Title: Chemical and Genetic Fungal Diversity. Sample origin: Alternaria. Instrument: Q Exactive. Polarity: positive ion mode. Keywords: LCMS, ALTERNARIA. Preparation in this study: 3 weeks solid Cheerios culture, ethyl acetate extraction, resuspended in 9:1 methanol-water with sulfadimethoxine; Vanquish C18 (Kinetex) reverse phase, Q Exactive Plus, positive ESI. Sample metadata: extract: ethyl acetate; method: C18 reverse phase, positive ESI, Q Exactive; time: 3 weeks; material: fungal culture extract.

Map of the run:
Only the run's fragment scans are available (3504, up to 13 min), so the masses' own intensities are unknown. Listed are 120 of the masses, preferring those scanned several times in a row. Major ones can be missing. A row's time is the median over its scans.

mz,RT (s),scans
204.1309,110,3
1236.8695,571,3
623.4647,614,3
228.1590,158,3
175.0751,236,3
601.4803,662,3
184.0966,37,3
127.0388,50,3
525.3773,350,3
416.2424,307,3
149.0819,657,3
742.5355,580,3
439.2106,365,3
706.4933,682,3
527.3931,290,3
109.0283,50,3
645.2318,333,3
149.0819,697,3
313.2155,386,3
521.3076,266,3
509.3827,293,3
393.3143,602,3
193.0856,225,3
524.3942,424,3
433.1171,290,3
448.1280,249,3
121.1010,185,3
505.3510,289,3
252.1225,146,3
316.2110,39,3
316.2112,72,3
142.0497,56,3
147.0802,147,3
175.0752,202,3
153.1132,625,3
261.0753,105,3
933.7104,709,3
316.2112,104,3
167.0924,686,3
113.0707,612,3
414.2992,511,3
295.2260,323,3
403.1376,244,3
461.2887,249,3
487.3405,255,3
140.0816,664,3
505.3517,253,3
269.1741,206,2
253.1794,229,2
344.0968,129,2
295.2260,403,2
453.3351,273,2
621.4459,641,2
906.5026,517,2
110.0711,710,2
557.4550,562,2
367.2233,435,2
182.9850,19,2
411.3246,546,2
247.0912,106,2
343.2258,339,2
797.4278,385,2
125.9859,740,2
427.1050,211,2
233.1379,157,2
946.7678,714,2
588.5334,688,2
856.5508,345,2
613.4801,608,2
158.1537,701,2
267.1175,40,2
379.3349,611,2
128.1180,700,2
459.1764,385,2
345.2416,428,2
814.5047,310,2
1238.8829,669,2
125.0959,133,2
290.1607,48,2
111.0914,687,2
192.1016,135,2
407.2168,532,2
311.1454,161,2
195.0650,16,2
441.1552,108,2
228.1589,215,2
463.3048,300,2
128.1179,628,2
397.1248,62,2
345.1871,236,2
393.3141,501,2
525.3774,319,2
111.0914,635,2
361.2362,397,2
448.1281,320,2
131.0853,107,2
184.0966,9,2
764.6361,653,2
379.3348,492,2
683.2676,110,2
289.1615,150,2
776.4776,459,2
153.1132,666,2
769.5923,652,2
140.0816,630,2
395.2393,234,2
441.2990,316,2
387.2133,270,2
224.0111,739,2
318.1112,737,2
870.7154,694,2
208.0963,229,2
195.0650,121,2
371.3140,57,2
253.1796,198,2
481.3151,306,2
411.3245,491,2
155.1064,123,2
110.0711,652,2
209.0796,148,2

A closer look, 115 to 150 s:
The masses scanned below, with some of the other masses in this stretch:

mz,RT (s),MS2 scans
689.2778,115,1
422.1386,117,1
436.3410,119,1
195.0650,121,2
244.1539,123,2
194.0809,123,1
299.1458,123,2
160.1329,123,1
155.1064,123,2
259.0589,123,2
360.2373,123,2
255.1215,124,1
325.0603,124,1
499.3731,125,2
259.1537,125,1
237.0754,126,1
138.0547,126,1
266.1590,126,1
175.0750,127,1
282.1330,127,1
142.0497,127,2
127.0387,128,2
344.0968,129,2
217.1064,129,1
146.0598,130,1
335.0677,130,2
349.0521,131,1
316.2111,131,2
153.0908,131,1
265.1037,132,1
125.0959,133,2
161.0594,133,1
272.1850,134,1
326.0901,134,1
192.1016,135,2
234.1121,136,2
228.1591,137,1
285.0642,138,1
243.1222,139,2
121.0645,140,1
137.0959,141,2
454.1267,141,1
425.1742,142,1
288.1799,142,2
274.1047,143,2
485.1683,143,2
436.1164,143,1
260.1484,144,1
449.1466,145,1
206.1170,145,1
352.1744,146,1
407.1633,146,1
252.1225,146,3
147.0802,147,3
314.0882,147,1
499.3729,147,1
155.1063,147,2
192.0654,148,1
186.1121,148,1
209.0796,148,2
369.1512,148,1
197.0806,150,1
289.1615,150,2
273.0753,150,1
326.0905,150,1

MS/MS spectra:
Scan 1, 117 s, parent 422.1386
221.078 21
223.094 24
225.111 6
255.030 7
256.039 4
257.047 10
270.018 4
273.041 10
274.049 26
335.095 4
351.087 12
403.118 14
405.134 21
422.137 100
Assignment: Probably not a sample metabolite as such: iron adduct ion, FeC17H33NO5Cl+. (p = 0.76)

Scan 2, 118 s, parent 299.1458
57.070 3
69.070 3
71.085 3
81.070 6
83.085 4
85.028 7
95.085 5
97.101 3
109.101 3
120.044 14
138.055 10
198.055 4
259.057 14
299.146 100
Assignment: Fragments with one fitting formula: 138.055 C7H8NO2+, 109.101 C8H13+, 97.101 C7H13+, 95.085 C7H11+, 85.028 C4H5O2+, 83.085 C6H11+, 81.070 C6H9+, 71.085 C5H11+, 69.070 C5H9+, 57.070 C4H9+. Formula: undetermined. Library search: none.

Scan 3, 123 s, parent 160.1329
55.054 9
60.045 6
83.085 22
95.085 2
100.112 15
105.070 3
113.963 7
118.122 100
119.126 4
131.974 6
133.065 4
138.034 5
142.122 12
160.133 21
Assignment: The ion is C8H18NO2+. (p = 1.00).
Peak formulas, by exact mass: m/z 160.133 C8H18NO2+ (precursor); m/z 142.122 C8H16NO+ (loss of H2O); m/z 118.122 C6H16NO+ (loss of C2H2O); m/z 100.112 C6H14N+ (loss of C2H4O2); m/z 83.085 C6H11+ (loss of C2H7NO2); m/z 60.045 C2H6NO+ (loss of C6H12O); m/z 55.054 C4H7+ (loss of C4H11NO2)

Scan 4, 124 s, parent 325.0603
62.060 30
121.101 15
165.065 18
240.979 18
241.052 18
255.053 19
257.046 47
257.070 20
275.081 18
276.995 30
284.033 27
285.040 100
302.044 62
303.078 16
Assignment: Probably not a sample metabolite as such: iron adduct ion, FeC13H19NO5+. (p = 0.67)

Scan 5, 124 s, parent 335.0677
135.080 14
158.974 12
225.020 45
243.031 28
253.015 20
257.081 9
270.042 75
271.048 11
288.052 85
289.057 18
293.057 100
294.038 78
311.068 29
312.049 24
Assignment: Losses from the precursor: C2H2O to 293.057. Fragments with one fitting formula: 135.080 C9H11O+. Formula: undetermined. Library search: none.

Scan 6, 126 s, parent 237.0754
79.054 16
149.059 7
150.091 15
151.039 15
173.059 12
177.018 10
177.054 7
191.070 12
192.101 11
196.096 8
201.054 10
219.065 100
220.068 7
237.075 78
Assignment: The ion is C12H13O5+. (p = 1.00).
Peak formulas, by exact mass: m/z 237.075 C12H13O5+ (precursor); m/z 219.065 C12H11O4+ (loss of H2O); m/z 201.054 C12H9O3+ (loss of 2 H2O); m/z 191.070 C11H11O3+ (loss of CH2O2); m/z 177.054 C10H9O3+ (loss of C2H4O2); m/z 177.018 C9H5O4+ (loss of C3H8O); m/z 173.059 C11H9O2+ (loss of CH2O2 + H2O); m/z 151.039 C8H7O3+ (loss of C4H6O2); m/z 149.059 C9H9O2+ (loss of C3H4O3); m/z 79.054 C6H7+ (loss of C6H6O5)

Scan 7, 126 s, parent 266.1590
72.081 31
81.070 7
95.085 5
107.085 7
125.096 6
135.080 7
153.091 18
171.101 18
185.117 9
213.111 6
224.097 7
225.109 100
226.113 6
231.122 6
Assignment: Tentative composition C11H24NO6+. The call may need more than this one scan. Some main peaks are unassigned, so the spectrum may be mixed.

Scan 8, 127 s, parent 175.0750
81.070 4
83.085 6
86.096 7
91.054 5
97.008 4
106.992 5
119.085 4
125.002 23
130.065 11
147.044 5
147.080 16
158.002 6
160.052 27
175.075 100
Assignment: Losses from the precursor: CO to 147.080, C2H4 to 147.044. Fragments with one fitting formula: 130.065 C9H8N+, 119.085 C9H11+, 91.054 C7H7+, 86.096 C5H12N+, 81.070 C6H9+. Formula: undetermined. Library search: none.

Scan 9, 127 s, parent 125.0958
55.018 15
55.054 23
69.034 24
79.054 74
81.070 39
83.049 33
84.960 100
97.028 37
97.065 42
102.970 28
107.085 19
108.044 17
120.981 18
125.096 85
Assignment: The ion is C8H13O+. (p = 1.00).
Peak formulas, by exact mass: m/z 125.096 C8H13O+ (precursor); m/z 107.085 C8H11+ (loss of H2O); m/z 97.065 C6H9O+ (loss of C2H4); m/z 83.049 C5H7O+ (loss of C3H6); m/z 81.070 C6H9+ (loss of C2H4O); m/z 79.054 C6H7+ (loss of C2H6O); m/z 69.034 C4H5O+ (loss of C4H8); m/z 55.054 C4H7+ (loss of C4H6O); m/z 55.018 C3H3O+ (loss of C5H10)

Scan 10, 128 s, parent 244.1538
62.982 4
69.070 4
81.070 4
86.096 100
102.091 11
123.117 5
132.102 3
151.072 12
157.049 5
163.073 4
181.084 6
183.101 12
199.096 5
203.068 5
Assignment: The ion is C12H22NO4+. (p = 0.97).
Peak formulas, by exact mass: m/z 199.096 C10H15O4+ (loss of C2H7N); m/z 183.101 C10H15O3+ (loss of C2H7NO); m/z 157.049 C7H9O4+ (loss of C5H13N); m/z 123.117 C9H15+ (loss of C3H7NO4); m/z 81.070 C6H9+ (loss of C6H13NO4); m/z 69.070 C5H9+ (loss of C7H13NO4)

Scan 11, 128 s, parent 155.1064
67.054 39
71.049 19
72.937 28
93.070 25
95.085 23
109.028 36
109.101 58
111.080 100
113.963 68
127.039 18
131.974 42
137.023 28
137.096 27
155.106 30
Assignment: The ion is C9H15O2+. (p = 1.00).
Structure candidates for C9H14O2 [M+H]+, most likely first: CC1=C(O)C(=O)CC(C)(C)C1 (0.07); 4-propan-2-ylcyclohexane-1,3-dione, CC(C)C1CCC(=O)CC1=O (0.05); 10-oxatricyclo[4.3.1.01,6]decan-8-ol, OC1CC23CCCCC2(C1)O3 (0.04); 1-[(2S,5S)-5-ethenyl-5-methyloxolan-2-yl]ethan-1-one, C=CC1(C)CCC(C(C)=O)O1 (0.04); something else (0.80)
Peak formulas, by exact mass: m/z 155.106 C9H15O2+ (precursor); m/z 137.096 C9H13O+ (loss of H2O); m/z 111.080 C7H11O+ (loss of C2H4O); m/z 109.101 C8H13+ (loss of CH2O2); m/z 95.085 C7H11+ (loss of C2H4O2); m/z 93.070 C7H9+ (loss of C2H6O2); m/z 71.049 C4H7O+ (loss of C5H8O); m/z 67.054 C5H7+ (loss of C4H8O2)

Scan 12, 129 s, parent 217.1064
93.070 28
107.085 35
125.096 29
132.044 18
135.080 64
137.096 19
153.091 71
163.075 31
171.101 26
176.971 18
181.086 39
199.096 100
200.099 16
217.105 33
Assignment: Likely formula C10H16O5 ([M+H]+, ion C10H17O5+). (p = 0.90).
Peak formulas, by exact mass: m/z 217.105 C10H17O5+ (precursor); m/z 199.096 C10H15O4+ (loss of H2O); m/z 181.086 C10H13O3+ (loss of 2 H2O); m/z 171.101 C9H15O3+ (loss of CH2O2); m/z 163.075 C10H11O2+ (loss of 3 H2O); m/z 153.091 C9H13O2+ (loss of CH2O2 + H2O); m/z 137.096 C9H13O+ (loss of CH4O4); m/z 135.080 C9H11O+; m/z 125.096 C8H13O+ (loss of C2H4O4); m/z 107.085 C8H11+ (loss of C2H6O5); m/z 93.070 C7H9+ (loss of C3H8O5)

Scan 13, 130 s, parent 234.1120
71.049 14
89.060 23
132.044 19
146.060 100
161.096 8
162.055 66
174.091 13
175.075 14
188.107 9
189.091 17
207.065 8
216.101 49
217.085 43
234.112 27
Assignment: The ion is C13H16NO3+. (p = 0.99).
Peak formulas, by exact mass: m/z 234.112 C13H16NO3+ (precursor); m/z 217.085 C13H13O3+ (loss of NH3); m/z 216.101 C13H14NO2+ (loss of H2O); m/z 189.091 C12H13O2+ (loss of CH3NO); m/z 188.107 C12H14NO+ (loss of CH2O2); m/z 175.075 C11H11O2+ (loss of C2H5NO); m/z 174.091 C11H12NO+ (loss of C2H4O2); m/z 162.055 C9H8NO2+ (loss of C4H8O); m/z 161.096 C11H13O+ (loss of C2H3NO2); m/z 146.060 C9H8NO+ (loss of C4H8O2); m/z 132.044 C8H6NO+ (loss of C5H10O2); m/z 71.049 C4H7O+ (loss of C9H9NO2)

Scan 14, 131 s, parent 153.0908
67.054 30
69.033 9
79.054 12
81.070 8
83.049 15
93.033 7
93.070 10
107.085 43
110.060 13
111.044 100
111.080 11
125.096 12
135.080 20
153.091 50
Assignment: The ion is C9H13O2+. (p = 1.00).
Peak formulas, by exact mass: m/z 153.091 C9H13O2+ (precursor); m/z 135.080 C9H11O+ (loss of H2O); m/z 125.096 C8H13O+ (loss of CO); m/z 111.080 C7H11O+ (loss of C2H2O); m/z 111.044 C6H7O2+ (loss of C3H6); m/z 107.085 C8H11+ (loss of CH2O2); m/z 93.070 C7H9+ (loss of C2H4O2); m/z 93.033 C6H5O+ (loss of C3H8O); m/z 83.049 C5H7O+ (loss of C4H6O); m/z 81.070 C6H9+ (loss of C3H4O2); m/z 79.054 C6H7+ (loss of C3H6O2); m/z 69.033 C4H5O+ (loss of C5H8O); m/z 67.054 C5H7+ (loss of C4H6O2)

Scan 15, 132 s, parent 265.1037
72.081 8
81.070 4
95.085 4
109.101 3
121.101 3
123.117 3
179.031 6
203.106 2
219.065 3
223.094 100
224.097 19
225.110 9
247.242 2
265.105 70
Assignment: Losses from the precursor: C2H2O to 223.094. Formula: undetermined. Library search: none.

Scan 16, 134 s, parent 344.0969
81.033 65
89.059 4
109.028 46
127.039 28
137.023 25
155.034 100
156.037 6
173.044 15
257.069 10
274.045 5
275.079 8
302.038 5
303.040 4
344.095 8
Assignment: Likely formula C14H14O9 ([M+NH4]+, ion C14H18NO9+). (p = 0.93).
Peak formulas, by exact mass: m/z 344.095 C14H18NO9+ (precursor); m/z 173.044 C7H9O5+ (loss of C7H9NO4); m/z 155.034 C7H7O4+ (loss of C7H11NO5); m/z 137.023 C7H5O3+; m/z 127.039 C6H7O3+; m/z 109.028 C6H5O2+; m/z 81.033 C5H5O+

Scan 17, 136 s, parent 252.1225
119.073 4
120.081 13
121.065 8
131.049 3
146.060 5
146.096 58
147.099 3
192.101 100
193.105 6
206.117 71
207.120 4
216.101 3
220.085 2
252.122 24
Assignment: Likely formula C13H17NO4 ([M+H]+, ion C13H18NO4+). (p = 0.97). Class: Carboxylic acids and derivatives.
Structure candidates for C13H17NO4 [M+H]+, most likely first: COC(=O)C(C)NC(Cc1ccccc1)C(=O)O (in silico) (0.10); 1-methyl hydrogen 3-phenyl-2(s),2'(s)-iminodipropionate, COC(=O)C(Cc1ccccc1)NC(C)C(=O)O (0.08); CC(CC(=O)O)NC(Cc1ccccc1)C(=O)O (in silico) (0.04); something else (0.78)
Peak formulas, by exact mass: m/z 252.122 C13H18NO4+ (precursor); m/z 206.117 C12H16NO2+ (loss of CH2O2); m/z 192.101 C11H14NO2+ (loss of C2H4O2); m/z 146.096 C10H12N+ (loss of C3H6O4); m/z 146.060 C9H8NO+ (loss of C4H10O3); m/z 121.065 C8H9O+ (loss of C5H9NO3); m/z 120.081 C8H10N+ (loss of C5H8O4)

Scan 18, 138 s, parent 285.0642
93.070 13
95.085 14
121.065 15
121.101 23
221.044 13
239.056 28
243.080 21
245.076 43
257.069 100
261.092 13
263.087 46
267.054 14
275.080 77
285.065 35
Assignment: Losses from the precursor: H2O to 267.054, CO to 257.069. Fragments with one fitting formula: 121.065 C8H9O+, 95.085 C7H11+, 93.070 C7H9+. Formula: undetermined. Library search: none.

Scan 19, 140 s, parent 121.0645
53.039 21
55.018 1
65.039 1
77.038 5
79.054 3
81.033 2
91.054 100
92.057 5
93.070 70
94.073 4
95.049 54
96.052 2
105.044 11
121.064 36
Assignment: The ion is C8H9O+. (p = 1.00). Class: Benzene and substituted derivatives.
Peak formulas, by exact mass: m/z 121.064 C8H9O+ (precursor); m/z 95.049 C6H7O+ (loss of C2H2); m/z 93.070 C7H9+ (loss of CO); m/z 91.054 C7H7+ (loss of CH2O); m/z 77.038 C6H5+ (loss of C2H4O); m/z 53.039 C4H5+ (loss of C4H4O)

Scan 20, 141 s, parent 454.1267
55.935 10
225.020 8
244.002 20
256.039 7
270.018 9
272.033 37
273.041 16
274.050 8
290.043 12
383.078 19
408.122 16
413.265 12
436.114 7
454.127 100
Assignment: Probably not a sample metabolite as such: iron adduct ion, FeC18H28N3O7+. (p = 0.75)

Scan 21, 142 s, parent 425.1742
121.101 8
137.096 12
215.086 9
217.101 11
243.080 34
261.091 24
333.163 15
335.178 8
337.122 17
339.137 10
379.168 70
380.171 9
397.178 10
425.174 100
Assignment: Losses from the precursor: CO to 397.178, CH2O2 to 379.168. Candidate ion formulas, none certain: C28H25O4+, score 0.89; C20H29N2O6S+, score 0.10. If C28H25O4+: assigned ions: 397.178 C27H25O3+, 379.168 C27H23O2+, 339.137 C24H19O2+, 337.122 C24H17O2+, 335.178 C26H23+, 333.163 C26H21+, 261.091 C18H13O2+, 243.080 C18H11O+, 217.101 C17H13+, 215.086 C17H11+, 137.096 C9H13O+. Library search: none.

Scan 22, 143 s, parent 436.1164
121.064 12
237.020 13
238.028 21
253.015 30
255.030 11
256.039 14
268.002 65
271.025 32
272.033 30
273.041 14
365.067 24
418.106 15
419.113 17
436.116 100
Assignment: Losses from the precursor: H2O to 418.106. Candidate ion formulas, none certain: C19H22N3O7S+, score 0.85. Top candidate: [M+H]+ of C19H21N3O7S. If C19H22N3O7S+: peaks explained: 418.106 C19H20N3O6S+, 268.002 C9H6N3O5S+, 253.015 C11H9O5S+, 121.064 C8H9O+. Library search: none.

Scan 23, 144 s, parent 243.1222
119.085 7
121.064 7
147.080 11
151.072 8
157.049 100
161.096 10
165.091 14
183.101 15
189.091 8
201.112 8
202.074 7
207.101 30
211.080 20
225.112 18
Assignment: The ion is C12H19O5+. (p = 1.00).
Peak formulas, by exact mass: m/z 225.112 C12H17O4+ (loss of H2O); m/z 207.101 C12H15O3+ (loss of 2 H2O); m/z 201.112 C10H17O4+ (loss of C2H2O); m/z 189.091 C12H13O2+ (loss of 3 H2O); m/z 183.101 C10H15O3+ (loss of C2H4O2); m/z 165.091 C10H13O2+ (loss of C2H6O3); m/z 161.096 C11H13O+; m/z 157.049 C7H9O4+ (loss of C5H10O); m/z 147.080 C10H11O+; m/z 121.064 C8H9O+ (loss of C4H10O4); m/z 119.085 C9H11+ (loss of C3H8O5)

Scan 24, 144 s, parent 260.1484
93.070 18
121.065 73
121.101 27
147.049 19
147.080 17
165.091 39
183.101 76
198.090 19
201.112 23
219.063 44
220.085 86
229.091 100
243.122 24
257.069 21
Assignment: Likely formula C12H18O5 ([M+NH4]+, ion C12H22NO5+). (p = 0.99).
Peak formulas, by exact mass: m/z 243.122 C12H19O5+ (loss of NH3); m/z 201.112 C10H17O4+ (loss of C2H5NO); m/z 183.101 C10H15O3+ (loss of C2H7NO2); m/z 165.091 C10H13O2+; m/z 147.080 C10H11O+; m/z 121.065 C8H9O+; m/z 93.070 C7H9+ (loss of C5H13NO5)

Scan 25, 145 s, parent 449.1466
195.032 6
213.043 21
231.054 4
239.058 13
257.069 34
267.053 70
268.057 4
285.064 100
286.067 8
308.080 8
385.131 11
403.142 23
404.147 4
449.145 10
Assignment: Losses from the precursor: CH2O2 to 403.142, CH2O2 + H2O to 385.131. Formula: undetermined. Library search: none.

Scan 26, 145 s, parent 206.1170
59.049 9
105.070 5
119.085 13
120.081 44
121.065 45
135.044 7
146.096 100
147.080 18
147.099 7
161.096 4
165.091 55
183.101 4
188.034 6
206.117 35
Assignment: The ion is C12H16NO2+. Possibly formed in the source. (p = 0.99).
Peak formulas, by exact mass: m/z 206.117 C12H16NO2+ (precursor); m/z 165.091 C10H13O2+ (loss of C2H3N); m/z 161.096 C11H13O+ (loss of CH3NO); m/z 147.080 C10H11O+ (loss of C2H5NO); m/z 146.096 C10H12N+ (loss of C2H4O2); m/z 135.044 C8H7O2+ (loss of C4H9N); m/z 121.065 C8H9O+ (loss of C4H7NO); m/z 120.081 C8H10N+ (loss of C4H6O2); m/z 119.085 C9H11+ (loss of C3H5NO2); m/z 105.070 C8H9+ (loss of C4H7NO2); m/z 59.049 C3H7O+ (loss of C9H9NO)

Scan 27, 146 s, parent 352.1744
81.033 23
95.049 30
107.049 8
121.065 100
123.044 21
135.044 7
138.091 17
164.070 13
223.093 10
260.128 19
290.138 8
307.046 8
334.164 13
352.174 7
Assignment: Likely formula C18H25NO6 ([M+H]+, ion C18H26NO6+). (p = 0.91). Class: Phenols.
Structure candidates for C18H25NO6 [M+H]+, most likely first: CC(O)C(O)C(O)C(O)C=CC=CC(=O)NCCc1ccc(O)cc1 (in silico) (0.21); something else (0.79)
Peak formulas, by exact mass: m/z 352.174 C18H26NO6+ (precursor); m/z 334.164 C18H24NO5+ (loss of H2O); m/z 290.138 C16H20NO4+ (loss of C2H6O2); m/z 260.128 C15H18NO3+ (loss of C3H8O3); m/z 164.070 C9H10NO2+ (loss of C9H16O4); m/z 138.091 C8H12NO+; m/z 135.044 C8H7O2+; m/z 123.044 C7H7O2+; m/z 121.065 C8H9O+; m/z 107.049 C7H7O+; m/z 95.049 C6H7O+; m/z 81.033 C5H5O+

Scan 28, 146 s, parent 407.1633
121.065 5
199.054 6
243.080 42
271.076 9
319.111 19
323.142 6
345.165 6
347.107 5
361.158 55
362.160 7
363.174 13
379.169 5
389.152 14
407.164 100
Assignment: Precursor ion composition C28H23O3+; no structure assigned.
Peak formulas, by exact mass: m/z 407.164 C28H23O3+ (precursor); m/z 389.152 C28H21O2+ (loss of H2O); m/z 379.169 C27H23O2+ (loss of CO); m/z 363.174 C27H23O+ (loss of CO2); m/z 361.158 C27H21O+ (loss of CH2O2); m/z 347.107 C25H15O2+ (loss of C3H8O); m/z 323.142 C24H19O+ (loss of C4H4O2); m/z 319.111 C24H15O+ (loss of C4H8O2); m/z 271.076 C19H11O2+ (loss of C9H12O); m/z 243.080 C18H11O+ (loss of C10H12O2); m/z 121.065 C8H9O+

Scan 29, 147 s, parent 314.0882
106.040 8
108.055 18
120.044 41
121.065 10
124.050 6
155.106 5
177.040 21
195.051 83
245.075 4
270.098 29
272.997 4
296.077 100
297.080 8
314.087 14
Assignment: Tentatively 4-[(2,4-dioxo-1H-pteridin-6-yl)methylamino]benzoic acid, O=C(O)c1ccc(NCc2cnc3[nH]c(=O)[nH]c(=O)c3n2)cc1 (C14H11N5O4, [M+H]+). (p = 0.67).
Structure candidates for C14H11N5O4 [M+H]+, most likely first: 4-[(2,4-dioxo-1H-pteridin-6-yl)methylamino]benzoic acid, O=C(O)c1ccc(NCc2cnc3[nH]c(=O)[nH]c(=O)c3n2)cc1 (0.67); something else (0.33)
Peak formulas, by exact mass: m/z 314.087 C14H12N5O4+ (precursor); m/z 296.077 C14H10N5O3+ (loss of H2O); m/z 270.098 C13H12N5O2+ (loss of CO2); m/z 195.051 C7H7N4O3+ (loss of C7H5NO); m/z 177.040 C7H5N4O2+ (loss of C7H7NO2); m/z 124.050 C5H6N3O+ (loss of C9H6N2O3); m/z 121.065 C8H9O+ (loss of C6H3N5O3); m/z 120.044 C7H6NO+ (loss of C7H6N4O3); m/z 108.055 C5H6N3+; m/z 106.040 C5H4N3+

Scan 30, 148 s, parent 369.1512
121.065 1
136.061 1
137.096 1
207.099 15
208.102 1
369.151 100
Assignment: The ion is C16H26NaO8+. (p = 0.97).
Peak formulas, by exact mass: m/z 369.151 C16H26NaO8+ (precursor); m/z 207.099 C10H16NaO3+ (loss of C6H10O5)

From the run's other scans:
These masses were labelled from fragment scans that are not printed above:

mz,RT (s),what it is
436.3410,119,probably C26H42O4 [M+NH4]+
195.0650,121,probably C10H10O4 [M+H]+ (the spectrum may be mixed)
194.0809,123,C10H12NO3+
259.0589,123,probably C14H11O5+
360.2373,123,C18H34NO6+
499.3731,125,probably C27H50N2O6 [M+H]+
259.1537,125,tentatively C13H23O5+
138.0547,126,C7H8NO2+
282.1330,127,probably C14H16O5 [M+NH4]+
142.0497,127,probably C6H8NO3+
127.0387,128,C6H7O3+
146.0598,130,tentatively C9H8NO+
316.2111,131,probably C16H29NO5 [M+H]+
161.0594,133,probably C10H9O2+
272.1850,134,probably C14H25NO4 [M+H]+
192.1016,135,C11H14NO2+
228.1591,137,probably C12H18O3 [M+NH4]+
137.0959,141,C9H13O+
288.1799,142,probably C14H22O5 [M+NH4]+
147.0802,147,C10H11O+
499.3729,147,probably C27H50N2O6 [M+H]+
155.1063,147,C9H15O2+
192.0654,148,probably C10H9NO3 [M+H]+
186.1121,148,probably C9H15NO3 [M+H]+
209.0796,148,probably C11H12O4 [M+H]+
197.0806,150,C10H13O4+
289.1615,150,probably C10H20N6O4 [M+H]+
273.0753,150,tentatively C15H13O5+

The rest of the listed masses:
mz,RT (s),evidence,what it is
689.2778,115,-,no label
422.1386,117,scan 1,probably an iron adduct ion
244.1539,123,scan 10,C12H22NO4+
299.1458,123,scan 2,no label
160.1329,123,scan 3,C8H18NO2+
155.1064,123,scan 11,C9H15O2+
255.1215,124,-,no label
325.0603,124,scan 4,probably an iron adduct ion
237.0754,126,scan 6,C12H13O5+
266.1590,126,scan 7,tentatively C11H24NO6+ (the spectrum may be mixed)
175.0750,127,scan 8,no label
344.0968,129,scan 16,probably C14H14O9 [M+NH4]+
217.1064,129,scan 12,probably C10H16O5 [M+H]+
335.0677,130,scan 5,no label
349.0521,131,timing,probably [M+Na]+ of the molecule that gives 344.0968 (C14H14O9)
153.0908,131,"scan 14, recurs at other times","C9H13O2+ (perhaps background, or a peak's tail)"
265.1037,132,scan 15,no label
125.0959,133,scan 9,C8H13O+
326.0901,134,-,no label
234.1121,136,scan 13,C13H16NO3+
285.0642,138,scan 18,no label
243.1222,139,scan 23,C12H19O5+
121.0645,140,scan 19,C8H9O+
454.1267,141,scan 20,probably an iron adduct ion
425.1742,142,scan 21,no label
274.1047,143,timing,probably [M+Na]+ of the molecule that gives 252.1225 (C13H17NO4)
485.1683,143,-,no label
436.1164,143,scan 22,no label
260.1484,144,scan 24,probably C12H18O5 [M+NH4]+
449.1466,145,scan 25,no label
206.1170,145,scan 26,C12H16NO2+
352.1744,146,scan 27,probably C18H25NO6 [M+H]+
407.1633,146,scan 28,C28H23O3+
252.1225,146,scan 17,probably C13H17NO4 [M+H]+
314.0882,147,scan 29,"tentatively 4-[(2,4-dioxo-1H-pteridin-6-yl)methylamino]benzoic acid, C14H11N5O4 [M+H]+"
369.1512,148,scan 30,C16H26NaO8+
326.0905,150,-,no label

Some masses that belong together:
- At 129 s, 2 masses probably come from one molecule, C14H14O9: 344.0968 [M+NH4]+ and 349.0521 [M+Na]+.
- At 146 s, 2 masses probably come from one molecule, C13H17NO4: 252.1225 [M+H]+ and 274.1047 [M+Na]+.